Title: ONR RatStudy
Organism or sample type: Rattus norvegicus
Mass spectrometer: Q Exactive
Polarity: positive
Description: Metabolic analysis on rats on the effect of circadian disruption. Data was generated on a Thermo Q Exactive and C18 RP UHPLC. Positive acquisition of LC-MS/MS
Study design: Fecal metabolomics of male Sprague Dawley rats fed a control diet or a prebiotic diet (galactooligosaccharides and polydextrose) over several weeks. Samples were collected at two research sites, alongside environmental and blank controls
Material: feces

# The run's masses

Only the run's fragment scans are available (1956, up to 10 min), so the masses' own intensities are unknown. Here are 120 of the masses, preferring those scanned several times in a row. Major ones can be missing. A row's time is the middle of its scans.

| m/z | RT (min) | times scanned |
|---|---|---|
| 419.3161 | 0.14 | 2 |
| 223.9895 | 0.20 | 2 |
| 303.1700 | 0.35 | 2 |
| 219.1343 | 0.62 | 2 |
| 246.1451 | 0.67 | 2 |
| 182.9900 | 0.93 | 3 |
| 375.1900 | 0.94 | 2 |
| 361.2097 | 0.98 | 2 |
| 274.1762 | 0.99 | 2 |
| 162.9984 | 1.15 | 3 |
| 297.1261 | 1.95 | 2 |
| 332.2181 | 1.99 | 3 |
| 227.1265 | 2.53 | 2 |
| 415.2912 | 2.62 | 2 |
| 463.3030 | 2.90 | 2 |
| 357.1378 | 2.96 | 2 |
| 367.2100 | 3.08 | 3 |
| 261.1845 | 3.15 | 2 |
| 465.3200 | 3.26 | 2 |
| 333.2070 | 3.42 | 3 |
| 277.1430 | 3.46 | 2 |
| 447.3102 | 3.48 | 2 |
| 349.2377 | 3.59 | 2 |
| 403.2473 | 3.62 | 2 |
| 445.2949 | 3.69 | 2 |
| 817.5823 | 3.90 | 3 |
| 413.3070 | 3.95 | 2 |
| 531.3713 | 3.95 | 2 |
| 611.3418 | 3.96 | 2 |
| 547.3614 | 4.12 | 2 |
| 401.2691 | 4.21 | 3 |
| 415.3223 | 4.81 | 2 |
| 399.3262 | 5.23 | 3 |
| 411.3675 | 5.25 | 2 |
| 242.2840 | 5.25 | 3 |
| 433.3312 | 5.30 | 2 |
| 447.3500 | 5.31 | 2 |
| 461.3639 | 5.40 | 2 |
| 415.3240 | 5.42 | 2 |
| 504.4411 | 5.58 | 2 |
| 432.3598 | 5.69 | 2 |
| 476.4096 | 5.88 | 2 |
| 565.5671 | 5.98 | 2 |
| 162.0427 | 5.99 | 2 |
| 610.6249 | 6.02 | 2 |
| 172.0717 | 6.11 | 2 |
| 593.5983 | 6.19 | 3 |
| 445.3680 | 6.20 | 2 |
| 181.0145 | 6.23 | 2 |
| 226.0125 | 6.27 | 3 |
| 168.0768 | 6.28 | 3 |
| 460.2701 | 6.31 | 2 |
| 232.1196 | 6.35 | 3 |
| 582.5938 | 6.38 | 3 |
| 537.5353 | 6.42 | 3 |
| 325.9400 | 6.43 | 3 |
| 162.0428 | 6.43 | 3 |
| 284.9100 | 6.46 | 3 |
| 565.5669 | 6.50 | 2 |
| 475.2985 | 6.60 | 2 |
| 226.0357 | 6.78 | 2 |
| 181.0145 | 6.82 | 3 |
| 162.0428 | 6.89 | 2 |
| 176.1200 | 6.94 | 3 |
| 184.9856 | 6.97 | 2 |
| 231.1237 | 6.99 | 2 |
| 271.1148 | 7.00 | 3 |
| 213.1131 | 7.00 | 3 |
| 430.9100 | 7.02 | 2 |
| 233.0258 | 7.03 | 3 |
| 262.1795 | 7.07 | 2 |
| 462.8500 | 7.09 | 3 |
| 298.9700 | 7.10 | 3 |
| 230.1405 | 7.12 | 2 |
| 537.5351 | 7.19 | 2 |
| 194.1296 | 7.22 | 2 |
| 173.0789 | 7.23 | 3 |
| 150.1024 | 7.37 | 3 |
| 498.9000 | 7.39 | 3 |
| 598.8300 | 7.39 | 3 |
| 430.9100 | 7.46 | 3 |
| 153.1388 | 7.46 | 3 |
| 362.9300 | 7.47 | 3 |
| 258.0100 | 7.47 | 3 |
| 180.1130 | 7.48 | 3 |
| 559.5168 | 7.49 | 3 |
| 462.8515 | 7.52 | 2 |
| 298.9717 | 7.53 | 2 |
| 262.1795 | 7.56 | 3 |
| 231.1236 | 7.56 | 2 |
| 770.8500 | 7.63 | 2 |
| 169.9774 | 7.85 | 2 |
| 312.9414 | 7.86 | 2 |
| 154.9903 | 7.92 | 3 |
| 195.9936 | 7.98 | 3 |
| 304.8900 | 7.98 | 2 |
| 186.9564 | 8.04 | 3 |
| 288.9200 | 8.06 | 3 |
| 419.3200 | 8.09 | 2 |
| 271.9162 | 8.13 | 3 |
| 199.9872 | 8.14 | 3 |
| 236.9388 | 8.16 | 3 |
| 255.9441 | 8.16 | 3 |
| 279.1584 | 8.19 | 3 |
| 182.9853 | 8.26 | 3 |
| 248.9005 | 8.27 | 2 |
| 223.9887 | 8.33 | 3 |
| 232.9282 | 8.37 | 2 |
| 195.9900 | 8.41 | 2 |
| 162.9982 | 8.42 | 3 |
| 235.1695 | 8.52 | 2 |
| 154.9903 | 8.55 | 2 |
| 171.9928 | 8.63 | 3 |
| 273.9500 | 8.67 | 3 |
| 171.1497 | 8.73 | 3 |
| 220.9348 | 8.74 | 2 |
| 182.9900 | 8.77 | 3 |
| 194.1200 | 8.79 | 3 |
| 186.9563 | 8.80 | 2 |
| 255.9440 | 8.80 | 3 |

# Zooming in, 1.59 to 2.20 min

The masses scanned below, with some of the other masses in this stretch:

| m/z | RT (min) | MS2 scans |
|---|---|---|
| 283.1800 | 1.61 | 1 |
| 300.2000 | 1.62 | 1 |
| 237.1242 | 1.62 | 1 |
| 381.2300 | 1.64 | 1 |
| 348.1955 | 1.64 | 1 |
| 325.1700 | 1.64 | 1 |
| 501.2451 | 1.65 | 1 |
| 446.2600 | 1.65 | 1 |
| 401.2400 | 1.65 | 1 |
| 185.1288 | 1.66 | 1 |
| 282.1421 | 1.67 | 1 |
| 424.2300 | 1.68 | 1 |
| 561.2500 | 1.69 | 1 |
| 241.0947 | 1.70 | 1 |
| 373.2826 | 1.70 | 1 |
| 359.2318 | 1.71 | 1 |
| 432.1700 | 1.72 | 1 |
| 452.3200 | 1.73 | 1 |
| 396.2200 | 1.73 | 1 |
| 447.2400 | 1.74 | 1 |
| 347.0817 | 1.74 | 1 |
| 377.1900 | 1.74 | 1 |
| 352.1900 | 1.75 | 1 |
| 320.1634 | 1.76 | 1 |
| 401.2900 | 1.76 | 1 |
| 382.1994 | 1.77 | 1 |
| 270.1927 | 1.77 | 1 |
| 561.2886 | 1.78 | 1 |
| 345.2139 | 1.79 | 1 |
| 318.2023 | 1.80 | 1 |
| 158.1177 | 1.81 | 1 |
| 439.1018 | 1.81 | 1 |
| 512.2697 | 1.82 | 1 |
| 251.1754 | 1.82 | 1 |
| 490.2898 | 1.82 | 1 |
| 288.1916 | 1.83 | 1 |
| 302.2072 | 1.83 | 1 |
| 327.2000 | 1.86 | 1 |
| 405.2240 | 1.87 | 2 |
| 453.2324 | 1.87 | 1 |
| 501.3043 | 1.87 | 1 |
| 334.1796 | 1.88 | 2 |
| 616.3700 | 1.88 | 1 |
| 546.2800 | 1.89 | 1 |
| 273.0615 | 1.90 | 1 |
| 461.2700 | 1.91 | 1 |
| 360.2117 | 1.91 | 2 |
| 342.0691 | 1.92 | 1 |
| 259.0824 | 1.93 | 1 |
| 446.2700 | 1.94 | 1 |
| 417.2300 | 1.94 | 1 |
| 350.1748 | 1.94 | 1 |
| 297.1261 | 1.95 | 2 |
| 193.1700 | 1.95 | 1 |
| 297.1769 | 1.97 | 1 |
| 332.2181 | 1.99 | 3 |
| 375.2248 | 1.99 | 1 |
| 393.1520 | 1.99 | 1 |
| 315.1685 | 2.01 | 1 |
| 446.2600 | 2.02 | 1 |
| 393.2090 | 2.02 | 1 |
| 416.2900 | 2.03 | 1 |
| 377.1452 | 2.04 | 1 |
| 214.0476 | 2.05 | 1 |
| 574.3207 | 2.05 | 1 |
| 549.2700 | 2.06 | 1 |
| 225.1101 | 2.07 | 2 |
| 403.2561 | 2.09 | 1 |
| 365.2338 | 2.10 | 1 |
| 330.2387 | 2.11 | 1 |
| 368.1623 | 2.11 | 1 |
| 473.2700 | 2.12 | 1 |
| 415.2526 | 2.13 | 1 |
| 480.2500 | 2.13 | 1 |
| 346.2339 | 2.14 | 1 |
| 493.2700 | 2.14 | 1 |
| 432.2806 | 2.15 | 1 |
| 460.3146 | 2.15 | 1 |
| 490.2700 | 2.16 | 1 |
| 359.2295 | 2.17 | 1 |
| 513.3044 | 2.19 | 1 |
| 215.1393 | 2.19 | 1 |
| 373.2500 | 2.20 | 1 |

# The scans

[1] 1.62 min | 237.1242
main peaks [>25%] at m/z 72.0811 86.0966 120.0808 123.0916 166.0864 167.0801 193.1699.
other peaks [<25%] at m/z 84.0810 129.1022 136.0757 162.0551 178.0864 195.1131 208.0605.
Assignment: [M+H]+ of C12H16N2O3; a weak lead is Ala-phe, CC(N)C(=O)NC(Cc1ccccc1)C(=O)O or something close to it. (p = 0.56).
Peak formulas, by exact mass: 72.0811: C4H10N+; 84.0810: C5H10N+; 86.0966: C5H12N+; 120.0808: C8H10N+; 123.0916: C7H11N2+; 129.1022: C6H13N2O+; 136.0757: C8H10NO+; 162.0551: C9H8NO2+ loss of C3H9NO; 166.0864: C9H12NO2+ loss of C3H5NO; 178.0864: C10H12NO2+ loss of C2H5NO; 195.1131: C10H15N2O2+ loss of C2H2O
Ranked candidates for C12H16N2O3 [M+H]+: Ala-phe, CC(N)C(=O)NC(Cc1ccccc1)C(=O)O 39%; beta-Ala-Phe, NCCC(=O)NC(Cc1ccccc1)C(=O)O 4%; none of these 57%

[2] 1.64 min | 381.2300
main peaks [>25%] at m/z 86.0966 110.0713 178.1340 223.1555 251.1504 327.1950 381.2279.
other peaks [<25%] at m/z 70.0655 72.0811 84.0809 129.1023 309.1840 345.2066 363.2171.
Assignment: Fragments with one fitting formula: 86.0966 C5H12N+, 84.0809 C5H10N+, 72.0811 C4H10N+, 70.0655 C4H8N+. Candidate ion formulas, none certain: C22H29N4O2+ 0.21. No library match.

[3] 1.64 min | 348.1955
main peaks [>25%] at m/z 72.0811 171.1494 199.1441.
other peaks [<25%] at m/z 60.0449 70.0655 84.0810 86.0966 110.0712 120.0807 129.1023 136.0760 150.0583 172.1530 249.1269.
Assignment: [M+H]+ of C15H29N3O4S; a weak lead is Val-Val-Met, CSCCC(NC(=O)C(NC(=O)C(N)C(C)C)C(C)C)C(=O)O or something close to it. (p = 0.55).
Peak formulas, by exact mass: 60.0449: C2H6NO+; 70.0655: C4H8N+; 72.0811: C4H10N+; 84.0810: C5H10N+; 86.0966: C5H12N+; 110.0712: C5H8N3+; 120.0807: C8H10N+; 129.1023: C6H13N2O+; 136.0760: C8H10NO+; 150.0583: C5H12NO2S+; 171.1494: C9H19N2O+; 199.1441: C10H19N2O2+; 249.1269: C10H21N2O3S+ loss of C5H9NO

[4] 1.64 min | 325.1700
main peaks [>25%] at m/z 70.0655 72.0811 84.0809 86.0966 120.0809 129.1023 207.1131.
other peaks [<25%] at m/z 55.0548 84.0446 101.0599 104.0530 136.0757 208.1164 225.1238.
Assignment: Fragments with one fitting formula: 120.0809 C8H10N+, 86.0966 C5H12N+, 84.0809 C5H10N+, 84.0446 C4H6NO+, 72.0811 C4H10N+, 70.0655 C4H8N+, 55.0548 C4H7+. No confident formula. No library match.

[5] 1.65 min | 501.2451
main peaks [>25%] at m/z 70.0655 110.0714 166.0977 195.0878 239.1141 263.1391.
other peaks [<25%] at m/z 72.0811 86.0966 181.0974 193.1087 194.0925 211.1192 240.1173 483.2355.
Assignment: Likely formula C24H32N6O6 ([M+H]+, ion C24H33N6O6+). (p = 0.93). Likely class: Polypeptides. A better scan would help confirm this.
Peak formulas, by exact mass: 70.0655: C4H8N+; 72.0811: C4H10N+; 86.0966: C5H12N+; 110.0714: C5H8N3+; 166.0977: C8H12N3O+; 181.0974: C9H13N2O2+; 193.1087: C9H13N4O+; 194.0925: C9H12N3O2+; 239.1141: C10H15N4O3+; 263.1391: C14H19N2O3+; 483.2355: C24H31N6O5+ loss of H2O
Ranked candidates for C24H32N6O6 [M+H]+: CC(O)C(NC(=O)C(N)Cc1cnc[nH]1)C(=O)N1CCCC1C(=O)NC(Cc1ccccc1)C(=O)O (in silico) 19%; none of these 81%

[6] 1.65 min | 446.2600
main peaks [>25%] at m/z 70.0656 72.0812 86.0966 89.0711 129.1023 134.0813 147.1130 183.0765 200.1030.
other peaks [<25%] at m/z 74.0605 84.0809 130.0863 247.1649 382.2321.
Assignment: Tentative composition C19H36N5O7+. A better scan would help confirm this. (p = 0.68).
Peak formulas, by exact mass: 70.0656: C4H8N+; 72.0812: C4H10N+; 74.0605: C3H8NO+; 84.0809: C5H10N+; 86.0966: C5H12N+; 89.0711: C3H9N2O+; 129.1023: C6H13N2O+; 130.0863: C6H12NO2+; 134.0813: C5H12NO3+; 147.1130: C6H15N2O2+; 183.0765: C8H11N2O3+; 200.1030: C8H14N3O3+; 247.1649: C11H23N2O4+

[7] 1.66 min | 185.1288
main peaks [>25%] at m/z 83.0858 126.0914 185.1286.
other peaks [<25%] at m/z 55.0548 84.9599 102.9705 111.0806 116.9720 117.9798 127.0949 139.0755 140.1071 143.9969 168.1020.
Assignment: Likely formula C9H16N2O2 ([M+H]+, ion C9H17N2O2+). (p = 0.75).
Peak formulas, by exact mass: 55.0548: C4H7+; 83.0858: C6H11+; 126.0914: C7H12NO+ loss of C2H5NO; 139.0755: C8H11O2+ loss of CH6N2; 140.1071: C8H14NO+ loss of CH3NO; 168.1020: C9H14NO2+ loss of NH3; 185.1286: C9H17N2O2+ precursor

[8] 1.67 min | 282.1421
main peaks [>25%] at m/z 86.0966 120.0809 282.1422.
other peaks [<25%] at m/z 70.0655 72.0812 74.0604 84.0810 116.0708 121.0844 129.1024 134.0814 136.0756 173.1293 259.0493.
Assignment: Likely formula C11H21N3O4 ([M+Na]+, ion C11H21N3NaO4+). (p = 0.90). Likely class: Carboxylic acids and derivatives. Another ion of the same compound would help confirm this.
Peak formulas, by exact mass: 70.0655: C4H8N+; 72.0812: C4H10N+; 74.0604: C3H8NO+; 84.0810: C5H10N+; 86.0966: C5H12N+; 116.0708: C5H10NO2+; 120.0809: C8H10N+; 129.1024: C6H13N2O+; 134.0814: C5H12NO3+; 136.0756: C8H10NO+; 173.1293: C8H17N2O2+; 282.1422: C11H21N3NaO4+ precursor

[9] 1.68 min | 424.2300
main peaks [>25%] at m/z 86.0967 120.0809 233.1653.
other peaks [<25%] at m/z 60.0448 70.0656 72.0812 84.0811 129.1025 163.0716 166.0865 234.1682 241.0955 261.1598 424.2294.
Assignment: Fragments with one fitting formula: 120.0809 C8H10N+, 86.0967 C5H12N+, 84.0811 C5H10N+, 72.0812 C4H10N+, 70.0656 C4H8N+, 60.0448 C2H6NO+. No confident formula. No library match.

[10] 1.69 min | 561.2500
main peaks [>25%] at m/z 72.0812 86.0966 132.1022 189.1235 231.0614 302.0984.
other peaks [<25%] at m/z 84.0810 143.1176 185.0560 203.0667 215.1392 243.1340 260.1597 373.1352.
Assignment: Likely formula C22H36N6O11 ([M+H]+, ion C22H37N6O11+). (p = 0.88).
Peak formulas, by exact mass: 72.0812: C4H10N+; 84.0810: C5H10N+; 86.0966: C5H12N+; 132.1022: C6H14NO2+; 143.1176: C7H15N2O+; 189.1235: C8H17N2O3+; 215.1392: C10H19N2O3+; 260.1597: C11H22N3O4+; 302.0984: C11H16N3O7+; 373.1352: C14H21N4O8+

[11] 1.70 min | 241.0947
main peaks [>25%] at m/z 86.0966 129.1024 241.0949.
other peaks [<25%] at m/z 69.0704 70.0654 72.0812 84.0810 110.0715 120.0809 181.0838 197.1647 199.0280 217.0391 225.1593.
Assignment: Tentative composition C12H14N2NaO2+. Another ion of the same compound would help confirm this.

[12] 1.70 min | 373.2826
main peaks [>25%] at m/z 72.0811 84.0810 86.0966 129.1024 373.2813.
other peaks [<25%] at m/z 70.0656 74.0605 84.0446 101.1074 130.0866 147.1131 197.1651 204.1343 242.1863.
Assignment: [M+H]+ of C18H36N4O4; a weak lead is Lys-Ile-Leu, CCC(C)C(NC(=O)C(N)CCCCN)C(=O)NC(CC(C)C)C(=O)O or something close to it. (p = 0.52).
Peak formulas, by exact mass: 70.0656: C4H8N+; 72.0811: C4H10N+; 74.0605: C3H8NO+; 84.0446: C4H6NO+; 84.0810: C5H10N+; 86.0966: C5H12N+; 101.1074: C5H13N2+; 129.1024: C6H13N2O+; 130.0866: C6H12NO2+; 147.1131: C6H15N2O2+; 197.1651: C11H21N2O+; 204.1343: C8H18N3O3+; 242.1863: C12H24N3O2+; 373.2813: C18H37N4O4+ precursor

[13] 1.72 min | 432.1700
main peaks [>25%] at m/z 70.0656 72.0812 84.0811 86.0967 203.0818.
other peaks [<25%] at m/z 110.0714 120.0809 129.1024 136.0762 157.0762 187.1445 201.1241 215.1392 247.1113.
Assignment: Fragments with one fitting formula: 120.0809 C8H10N+, 86.0967 C5H12N+, 84.0811 C5H10N+, 72.0812 C4H10N+, 70.0656 C4H8N+. No confident formula. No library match.

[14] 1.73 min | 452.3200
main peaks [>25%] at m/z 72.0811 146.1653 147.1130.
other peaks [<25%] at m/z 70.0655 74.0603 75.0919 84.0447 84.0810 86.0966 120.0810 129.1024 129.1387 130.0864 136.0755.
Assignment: Fragments with one fitting formula: 146.1653 C7H20N3+, 129.1387 C7H17N2+, 120.0810 C8H10N+, 86.0966 C5H12N+, 84.0810 C5H10N+, 84.0447 C4H6NO+, 75.0919 C3H11N2+, 74.0603 C3H8NO+, 72.0811 C4H10N+, 70.0655 C4H8N+. No confident formula. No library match.

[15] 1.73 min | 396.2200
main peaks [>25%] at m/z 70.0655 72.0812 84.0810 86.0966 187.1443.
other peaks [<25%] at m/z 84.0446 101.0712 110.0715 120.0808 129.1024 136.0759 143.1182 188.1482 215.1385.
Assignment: Fragments with one fitting formula: 120.0808 C8H10N+, 101.0712 C4H9N2O+, 86.0966 C5H12N+, 84.0810 C5H10N+, 84.0446 C4H6NO+, 72.0812 C4H10N+, 70.0655 C4H8N+. No confident formula. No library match.

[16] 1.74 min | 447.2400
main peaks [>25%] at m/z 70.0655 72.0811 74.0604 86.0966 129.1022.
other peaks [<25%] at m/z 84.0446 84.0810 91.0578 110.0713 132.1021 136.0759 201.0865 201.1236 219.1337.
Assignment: Fragments with one fitting formula: 86.0966 C5H12N+, 84.0810 C5H10N+, 84.0446 C4H6NO+, 74.0604 C3H8NO+, 72.0811 C4H10N+, 70.0655 C4H8N+. No confident formula. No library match.

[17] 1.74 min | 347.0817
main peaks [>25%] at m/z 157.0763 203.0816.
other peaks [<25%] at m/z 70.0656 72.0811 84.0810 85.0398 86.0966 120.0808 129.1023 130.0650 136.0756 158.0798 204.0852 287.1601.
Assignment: Fragments with one fitting formula: 120.0808 C8H10N+, 86.0966 C5H12N+, 72.0811 C4H10N+. Candidate ion formulas, none certain: C15H15N4O4S+ 0.14. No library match.

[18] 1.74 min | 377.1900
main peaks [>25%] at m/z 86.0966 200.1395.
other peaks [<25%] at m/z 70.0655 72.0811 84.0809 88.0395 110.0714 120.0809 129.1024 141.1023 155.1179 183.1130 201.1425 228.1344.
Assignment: Fragments with one fitting formula: 120.0809 C8H10N+, 88.0395 C3H6NO2+, 86.0966 C5H12N+, 84.0809 C5H10N+, 72.0811 C4H10N+, 70.0655 C4H8N+. Candidate ion formulas, none certain: C20H29N2O3S+ 0.18. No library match.

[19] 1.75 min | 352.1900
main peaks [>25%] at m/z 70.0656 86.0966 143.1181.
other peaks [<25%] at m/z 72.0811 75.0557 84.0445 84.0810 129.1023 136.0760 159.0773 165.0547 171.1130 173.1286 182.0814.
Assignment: Likely formula C17H25N3O5 ([M+H]+, ion C17H26N3O5+). (p = 0.99).
Peak formulas, by exact mass: 70.0656: C4H8N+; 72.0811: C4H10N+; 75.0557: C2H7N2O+; 84.0445: C4H6NO+; 84.0810: C5H10N+; 86.0966: C5H12N+; 129.1023: C6H13N2O+; 136.0760: C8H10NO+; 143.1181: C7H15N2O+; 159.0773: C6H11N2O3+; 165.0547: C9H9O3+; 171.1130: C8H15N2O2+; 173.1286: C8H17N2O2+; 182.0814: C9H12NO3+
Ranked candidates for C17H25N3O5 [M+H]+: Gly-Leu-Tyr, CC(C)CC(NC(=O)CN)C(=O)NC(Cc1ccc(O)cc1)C(=O)O 7%; Gly-Ile-Tyr, CCC(C)C(NC(=O)CN)C(=O)NC(Cc1ccc(O)cc1)C(=O)O 6%; Ile-Gly-Tyr, CCC(C)C(N)C(=O)NCC(=O)NC(Cc1ccc(O)cc1)C(=O)O 6%; Leu-Gly-Tyr, CC(C)CC(N)C(=O)NCC(=O)NC(Cc1ccc(O)cc1)C(=O)O 5%; none of these 76%

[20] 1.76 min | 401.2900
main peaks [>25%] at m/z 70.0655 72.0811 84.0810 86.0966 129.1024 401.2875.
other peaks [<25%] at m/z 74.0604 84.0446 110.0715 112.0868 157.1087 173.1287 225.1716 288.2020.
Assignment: [M+H]+ of C18H36N6O4; a weak lead is Arg-Ile-Leu, CCC(C)C(NC(=O)C(N)CCCN=C(N)N)C(=O)NC(CC(C)C)C(=O)O or something close to it. (p = 0.50).
Peak formulas, by exact mass: 70.0655: C4H8N+; 72.0811: C4H10N+; 74.0604: C3H8NO+; 84.0446: C4H6NO+; 84.0810: C5H10N+; 86.0966: C5H12N+; 110.0715: C5H8N3+; 112.0868: C5H10N3+; 129.1024: C6H13N2O+; 157.1087: C6H13N4O+; 173.1287: C8H17N2O2+; 225.1716: C11H21N4O+; 288.2020: C12H26N5O3+; 401.2875: C18H37N6O4+ precursor

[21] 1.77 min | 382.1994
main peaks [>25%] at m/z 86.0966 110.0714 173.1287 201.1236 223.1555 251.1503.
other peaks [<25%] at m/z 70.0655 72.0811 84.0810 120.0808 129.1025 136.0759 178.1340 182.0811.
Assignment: [M+H]+ of C18H27N3O6; a weak lead is Ile-Ser-Tyr, CCC(C)C(N)C(=O)NC(CO)C(=O)NC(Cc1ccc(O)cc1)C(=O)O or something close to it. (p = 0.52). Likely class: Polypeptides.
Peak formulas, by exact mass: 70.0655: C4H8N+; 72.0811: C4H10N+; 84.0810: C5H10N+; 86.0966: C5H12N+; 110.0714: C5H8N3+; 120.0808: C8H10N+; 129.1025: C6H13N2O+; 136.0759: C8H10NO+; 173.1287: C8H17N2O2+; 178.1340: C10H16N3+; 182.0811: C9H12NO3+; 201.1236: C9H17N2O3+; 223.1555: C10H23O5+; 251.1503: C11H23O6+
Ranked candidates for C18H27N3O6 [M+H]+: Ile-Ser-Tyr, CCC(C)C(N)C(=O)NC(CO)C(=O)NC(Cc1ccc(O)cc1)C(=O)O 14%; Leu-Ser-Tyr, CC(C)CC(N)C(=O)NC(CO)C(=O)NC(Cc1ccc(O)cc1)C(=O)O 4%; none of these 82%

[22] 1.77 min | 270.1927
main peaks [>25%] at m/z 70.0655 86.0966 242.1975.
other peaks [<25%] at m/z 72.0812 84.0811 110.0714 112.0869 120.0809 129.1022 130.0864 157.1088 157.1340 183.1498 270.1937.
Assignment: Tentative composition C12H24N5O2+. (p = 0.82). Likely class: Carboxylic acids and derivatives.
Peak formulas, by exact mass: 70.0655: C4H8N+; 72.0812: C4H10N+; 84.0811: C5H10N+; 86.0966: C5H12N+; 110.0714: C5H8N3+; 112.0869: C5H10N3+; 120.0809: C8H10N+; 129.1022: C6H13N2O+; 130.0864: C6H12NO2+; 157.1088: C6H13N4O+; 157.1340: C8H17N2O+; 183.1498: C10H19N2O+ loss of C2H5N3O; 242.1975: C11H24N5O+ loss of CO; 270.1937: C12H24N5O2+ precursor

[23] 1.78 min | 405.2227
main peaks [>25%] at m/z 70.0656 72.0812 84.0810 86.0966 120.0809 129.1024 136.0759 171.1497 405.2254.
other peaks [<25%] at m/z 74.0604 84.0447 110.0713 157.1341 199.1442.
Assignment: Fragments with one fitting formula: 157.1341 C8H17N2O+, 120.0809 C8H10N+, 86.0966 C5H12N+, 84.0810 C5H10N+, 84.0447 C4H6NO+, 74.0604 C3H8NO+, 72.0812 C4H10N+, 70.0656 C4H8N+. Candidate ion formulas, none certain: C18H33N2O8+ 0.25. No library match.

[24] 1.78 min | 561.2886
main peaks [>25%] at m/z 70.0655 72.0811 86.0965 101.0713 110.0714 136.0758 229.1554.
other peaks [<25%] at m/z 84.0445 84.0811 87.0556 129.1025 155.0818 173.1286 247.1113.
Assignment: Fragments with one fitting formula: 101.0713 C4H9N2O+, 87.0556 C3H7N2O+, 86.0965 C5H12N+, 84.0811 C5H10N+, 84.0445 C4H6NO+, 72.0811 C4H10N+, 70.0655 C4H8N+. No confident formula. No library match.

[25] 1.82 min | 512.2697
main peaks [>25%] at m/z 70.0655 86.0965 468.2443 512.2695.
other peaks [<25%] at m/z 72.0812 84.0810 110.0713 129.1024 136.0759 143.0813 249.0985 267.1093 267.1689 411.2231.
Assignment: Fragments with one fitting formula: 143.0813 C6H11N2O2+, 86.0965 C5H12N+, 84.0810 C5H10N+, 72.0812 C4H10N+, 70.0655 C4H8N+. Candidate ion formulas, none certain: C27H38N5O3S+ 0.11. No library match.

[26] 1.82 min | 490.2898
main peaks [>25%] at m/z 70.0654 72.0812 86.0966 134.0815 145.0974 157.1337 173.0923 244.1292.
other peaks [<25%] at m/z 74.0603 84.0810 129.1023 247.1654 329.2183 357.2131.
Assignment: Tentative composition C21H40N5O8+. Another ion of the same compound would help confirm this. (p = 0.69).
Peak formulas, by exact mass: 70.0654: C4H8N+; 72.0812: C4H10N+; 74.0603: C3H8NO+; 84.0810: C5H10N+; 86.0966: C5H12N+; 129.1023: C6H13N2O+; 134.0815: C5H12NO3+; 145.0974: C6H13N2O2+; 157.1337: C8H17N2O+; 173.0923: C7H13N2O3+; 244.1292: C10H18N3O4+; 247.1654: C11H23N2O4+; 329.2183: C15H29N4O4+; 357.2131: C16H29N4O5+

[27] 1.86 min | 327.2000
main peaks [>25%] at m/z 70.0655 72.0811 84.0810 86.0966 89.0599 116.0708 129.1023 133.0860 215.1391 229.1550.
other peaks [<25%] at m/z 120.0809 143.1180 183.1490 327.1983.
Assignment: Fragments with one fitting formula: 120.0809 C8H10N+, 116.0708 C5H10NO2+, 89.0599 C4H9O2+, 86.0966 C5H12N+, 84.0810 C5H10N+, 72.0811 C4H10N+, 70.0655 C4H8N+. No confident formula. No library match.

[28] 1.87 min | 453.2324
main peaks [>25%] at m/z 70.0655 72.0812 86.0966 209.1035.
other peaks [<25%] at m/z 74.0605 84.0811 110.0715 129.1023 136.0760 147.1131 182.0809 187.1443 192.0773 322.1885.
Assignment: Fragments with one fitting formula: 86.0966 C5H12N+, 84.0811 C5H10N+, 74.0605 C3H8NO+, 72.0812 C4H10N+, 70.0655 C4H8N+. No confident formula. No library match.

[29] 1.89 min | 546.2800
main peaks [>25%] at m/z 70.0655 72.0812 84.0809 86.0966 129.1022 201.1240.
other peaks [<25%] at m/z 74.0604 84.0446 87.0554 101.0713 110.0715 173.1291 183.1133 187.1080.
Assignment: Fragments with one fitting formula: 101.0713 C4H9N2O+, 87.0554 C3H7N2O+, 86.0966 C5H12N+, 84.0809 C5H10N+, 84.0446 C4H6NO+, 74.0604 C3H8NO+, 72.0812 C4H10N+, 70.0655 C4H8N+. No confident formula. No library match.

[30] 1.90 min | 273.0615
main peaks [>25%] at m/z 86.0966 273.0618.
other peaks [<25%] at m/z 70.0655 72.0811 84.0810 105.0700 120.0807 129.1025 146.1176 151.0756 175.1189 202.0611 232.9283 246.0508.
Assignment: Likely formula C12H8N4O4 ([M+H]+, ion C12H9N4O4+).

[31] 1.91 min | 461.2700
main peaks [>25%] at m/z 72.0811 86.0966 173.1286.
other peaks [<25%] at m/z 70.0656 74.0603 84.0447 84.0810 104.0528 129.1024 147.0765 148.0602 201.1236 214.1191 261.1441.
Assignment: Fragments with one fitting formula: 86.0966 C5H12N+, 84.0810 C5H10N+, 84.0447 C4H6NO+, 74.0603 C3H8NO+, 72.0811 C4H10N+, 70.0656 C4H8N+. No confident formula. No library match.

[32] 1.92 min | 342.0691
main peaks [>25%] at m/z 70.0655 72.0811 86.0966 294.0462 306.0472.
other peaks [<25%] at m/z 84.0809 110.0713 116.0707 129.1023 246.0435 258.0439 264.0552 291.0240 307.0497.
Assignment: Neutral losses: 2 H2O to 306.0472. Fragments with one fitting formula: 116.0707 C5H10NO2+, 86.0966 C5H12N+, 84.0809 C5H10N+, 72.0811 C4H10N+, 70.0655 C4H8N+. No confident formula. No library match.

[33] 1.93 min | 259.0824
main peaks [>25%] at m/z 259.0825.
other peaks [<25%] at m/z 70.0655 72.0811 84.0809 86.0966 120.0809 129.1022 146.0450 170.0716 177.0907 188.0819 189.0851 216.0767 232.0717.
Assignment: Likely formula C12H10N4O3 ([M+H]+, ion C12H11N4O3+).

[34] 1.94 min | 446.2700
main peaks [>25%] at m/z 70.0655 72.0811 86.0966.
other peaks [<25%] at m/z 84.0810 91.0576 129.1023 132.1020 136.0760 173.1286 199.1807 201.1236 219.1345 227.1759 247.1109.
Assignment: Fragments with one fitting formula: 86.0966 C5H12N+, 84.0810 C5H10N+, 72.0811 C4H10N+, 70.0655 C4H8N+. No confident formula. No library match.

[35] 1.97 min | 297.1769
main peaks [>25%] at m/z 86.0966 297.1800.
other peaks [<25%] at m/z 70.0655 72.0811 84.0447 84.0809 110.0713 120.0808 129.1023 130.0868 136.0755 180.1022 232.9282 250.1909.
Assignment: Fragments with one fitting formula: 86.0966 C5H12N+, 84.0809 C5H10N+, 84.0447 C4H6NO+, 72.0811 C4H10N+, 70.0655 C4H8N+. No confident formula. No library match.

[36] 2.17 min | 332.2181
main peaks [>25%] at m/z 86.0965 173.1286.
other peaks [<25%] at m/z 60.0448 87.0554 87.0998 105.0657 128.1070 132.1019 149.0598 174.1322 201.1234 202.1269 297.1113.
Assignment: Likely formula C15H29N3O5 ([M+H]+, ion C15H30N3O5+). (p = 1.00). Likely class: Carboxylic acids and derivatives.
Peak formulas, by exact mass: 60.0448: C2H6NO+; 86.0965: C5H12N+; 87.0554: C3H7N2O+; 128.1070: C7H14NO+; 173.1286: C8H17N2O2+; 201.1234: C9H17N2O3+
Ranked candidates for C15H29N3O5 [M+H]+: Ser-Ile-Ile, CCC(C)C(NC(=O)C(NC(=O)C(N)CO)C(C)CC)C(=O)O 16%; Ser-Ile-Leu, CCC(C)C(NC(=O)C(N)CO)C(=O)NC(CC(C)C)C(=O)O 10%; Ser-Leu-Leu, CC(C)CC(NC(=O)C(CC(C)C)NC(=O)C(N)CO)C(=O)O 4%; Ser-Leu-Ile, CCC(C)C(NC(=O)C(CC(C)C)NC(=O)C(N)CO)C(=O)O 4%; none of these 66%

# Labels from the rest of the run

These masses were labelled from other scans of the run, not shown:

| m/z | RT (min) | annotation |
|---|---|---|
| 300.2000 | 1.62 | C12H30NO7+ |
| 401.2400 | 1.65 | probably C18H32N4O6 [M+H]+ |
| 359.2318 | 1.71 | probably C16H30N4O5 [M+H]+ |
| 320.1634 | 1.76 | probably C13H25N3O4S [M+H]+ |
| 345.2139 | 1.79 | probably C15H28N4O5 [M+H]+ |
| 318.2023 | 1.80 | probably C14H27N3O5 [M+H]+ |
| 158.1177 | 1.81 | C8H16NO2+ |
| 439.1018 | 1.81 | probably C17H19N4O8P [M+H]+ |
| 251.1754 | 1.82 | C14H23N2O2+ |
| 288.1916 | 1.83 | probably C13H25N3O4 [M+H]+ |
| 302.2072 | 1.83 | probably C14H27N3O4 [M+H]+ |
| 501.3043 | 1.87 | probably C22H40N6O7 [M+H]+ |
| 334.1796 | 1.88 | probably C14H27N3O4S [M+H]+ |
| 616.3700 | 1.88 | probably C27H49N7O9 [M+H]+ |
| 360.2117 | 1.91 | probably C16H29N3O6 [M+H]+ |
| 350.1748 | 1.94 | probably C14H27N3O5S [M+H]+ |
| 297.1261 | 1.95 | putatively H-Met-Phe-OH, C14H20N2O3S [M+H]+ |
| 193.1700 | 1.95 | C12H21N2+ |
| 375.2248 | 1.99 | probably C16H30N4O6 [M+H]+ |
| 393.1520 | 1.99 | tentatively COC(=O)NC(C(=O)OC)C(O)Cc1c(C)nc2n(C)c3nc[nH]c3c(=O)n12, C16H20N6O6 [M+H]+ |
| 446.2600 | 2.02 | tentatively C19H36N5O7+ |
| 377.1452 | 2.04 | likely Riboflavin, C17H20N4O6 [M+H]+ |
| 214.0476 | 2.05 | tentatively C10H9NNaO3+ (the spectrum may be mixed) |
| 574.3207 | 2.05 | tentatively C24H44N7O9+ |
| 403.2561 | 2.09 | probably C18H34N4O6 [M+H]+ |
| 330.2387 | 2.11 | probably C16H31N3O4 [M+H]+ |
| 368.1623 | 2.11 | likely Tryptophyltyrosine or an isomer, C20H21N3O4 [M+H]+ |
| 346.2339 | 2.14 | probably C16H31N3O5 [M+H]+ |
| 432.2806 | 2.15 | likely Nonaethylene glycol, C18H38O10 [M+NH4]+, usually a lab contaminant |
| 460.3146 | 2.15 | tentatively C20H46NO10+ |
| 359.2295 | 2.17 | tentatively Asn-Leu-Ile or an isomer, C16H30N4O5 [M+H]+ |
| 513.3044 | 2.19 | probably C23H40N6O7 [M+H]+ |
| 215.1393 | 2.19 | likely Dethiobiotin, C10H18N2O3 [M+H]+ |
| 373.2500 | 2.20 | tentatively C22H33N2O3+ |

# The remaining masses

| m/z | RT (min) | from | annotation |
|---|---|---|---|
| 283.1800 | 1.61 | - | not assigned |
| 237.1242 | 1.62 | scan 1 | tentatively Ala-phe or an isomer, C12H16N2O3 [M+H]+ |
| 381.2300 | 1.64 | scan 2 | not assigned |
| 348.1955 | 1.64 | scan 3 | tentatively Val-Val-Met or an isomer, C15H29N3O4S [M+H]+ |
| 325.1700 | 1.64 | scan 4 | not assigned |
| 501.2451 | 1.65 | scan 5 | probably C24H32N6O6 [M+H]+ |
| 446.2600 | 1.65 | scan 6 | tentatively C19H36N5O7+ |
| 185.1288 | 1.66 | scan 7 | probably C9H16N2O2 [M+H]+ |
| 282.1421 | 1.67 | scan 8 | probably C11H21N3O4 [M+Na]+ |
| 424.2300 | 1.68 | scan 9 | not assigned |
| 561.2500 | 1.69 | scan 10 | probably C22H36N6O11 [M+H]+ |
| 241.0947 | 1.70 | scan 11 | tentatively C12H14N2NaO2+ |
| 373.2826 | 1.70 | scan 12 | tentatively Lys-Ile-Leu or an isomer, C18H36N4O4 [M+H]+ |
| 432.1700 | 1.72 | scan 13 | not assigned |
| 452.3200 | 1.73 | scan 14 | not assigned |
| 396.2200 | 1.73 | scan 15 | not assigned |
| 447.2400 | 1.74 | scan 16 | not assigned |
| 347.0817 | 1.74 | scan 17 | not assigned |
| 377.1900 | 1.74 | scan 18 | not assigned |
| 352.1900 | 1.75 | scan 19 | probably C17H25N3O5 [M+H]+ |
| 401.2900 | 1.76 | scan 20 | tentatively Arg-Ile-Leu or an isomer, C18H36N6O4 [M+H]+ |
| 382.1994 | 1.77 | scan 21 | tentatively Ile-Ser-Tyr or an isomer, C18H27N3O6 [M+H]+ |
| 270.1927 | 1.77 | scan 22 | tentatively C12H24N5O2+ |
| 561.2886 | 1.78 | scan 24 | not assigned |
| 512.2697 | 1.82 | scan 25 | not assigned |
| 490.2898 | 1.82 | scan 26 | tentatively C21H40N5O8+ |
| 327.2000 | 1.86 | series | probably a PEG-type polymer or detergent, one of a series 44.026 Da apart in neutral mass |
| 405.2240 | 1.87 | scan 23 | not assigned |
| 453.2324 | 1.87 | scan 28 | not assigned |
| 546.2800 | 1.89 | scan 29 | not assigned |
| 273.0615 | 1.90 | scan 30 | probably C12H8N4O4 [M+H]+ |
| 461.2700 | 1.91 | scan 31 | not assigned |
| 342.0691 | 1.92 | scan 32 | not assigned |
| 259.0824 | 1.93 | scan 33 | probably C12H10N4O3 [M+H]+ |
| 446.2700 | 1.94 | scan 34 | not assigned |
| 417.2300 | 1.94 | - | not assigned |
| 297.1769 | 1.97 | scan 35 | not assigned |
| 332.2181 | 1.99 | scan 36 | probably C15H29N3O5 [M+H]+ |
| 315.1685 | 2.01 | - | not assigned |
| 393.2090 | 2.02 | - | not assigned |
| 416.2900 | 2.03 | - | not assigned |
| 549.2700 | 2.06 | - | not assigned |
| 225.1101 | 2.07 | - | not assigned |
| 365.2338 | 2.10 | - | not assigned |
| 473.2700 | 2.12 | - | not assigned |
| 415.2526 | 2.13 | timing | probably [M+H]+ of the molecule that gives 432.2806 (likely Nonaethylene glycol), usually a lab contaminant |
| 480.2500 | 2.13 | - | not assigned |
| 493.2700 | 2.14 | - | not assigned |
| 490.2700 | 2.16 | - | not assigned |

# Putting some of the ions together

- At 2.15 min, 2 masses probably come from one molecule, likely Nonaethylene glycol (C18H38O10), usually a lab contaminant: 432.2806 [M+NH4]+ and 415.2526 [M+H]+.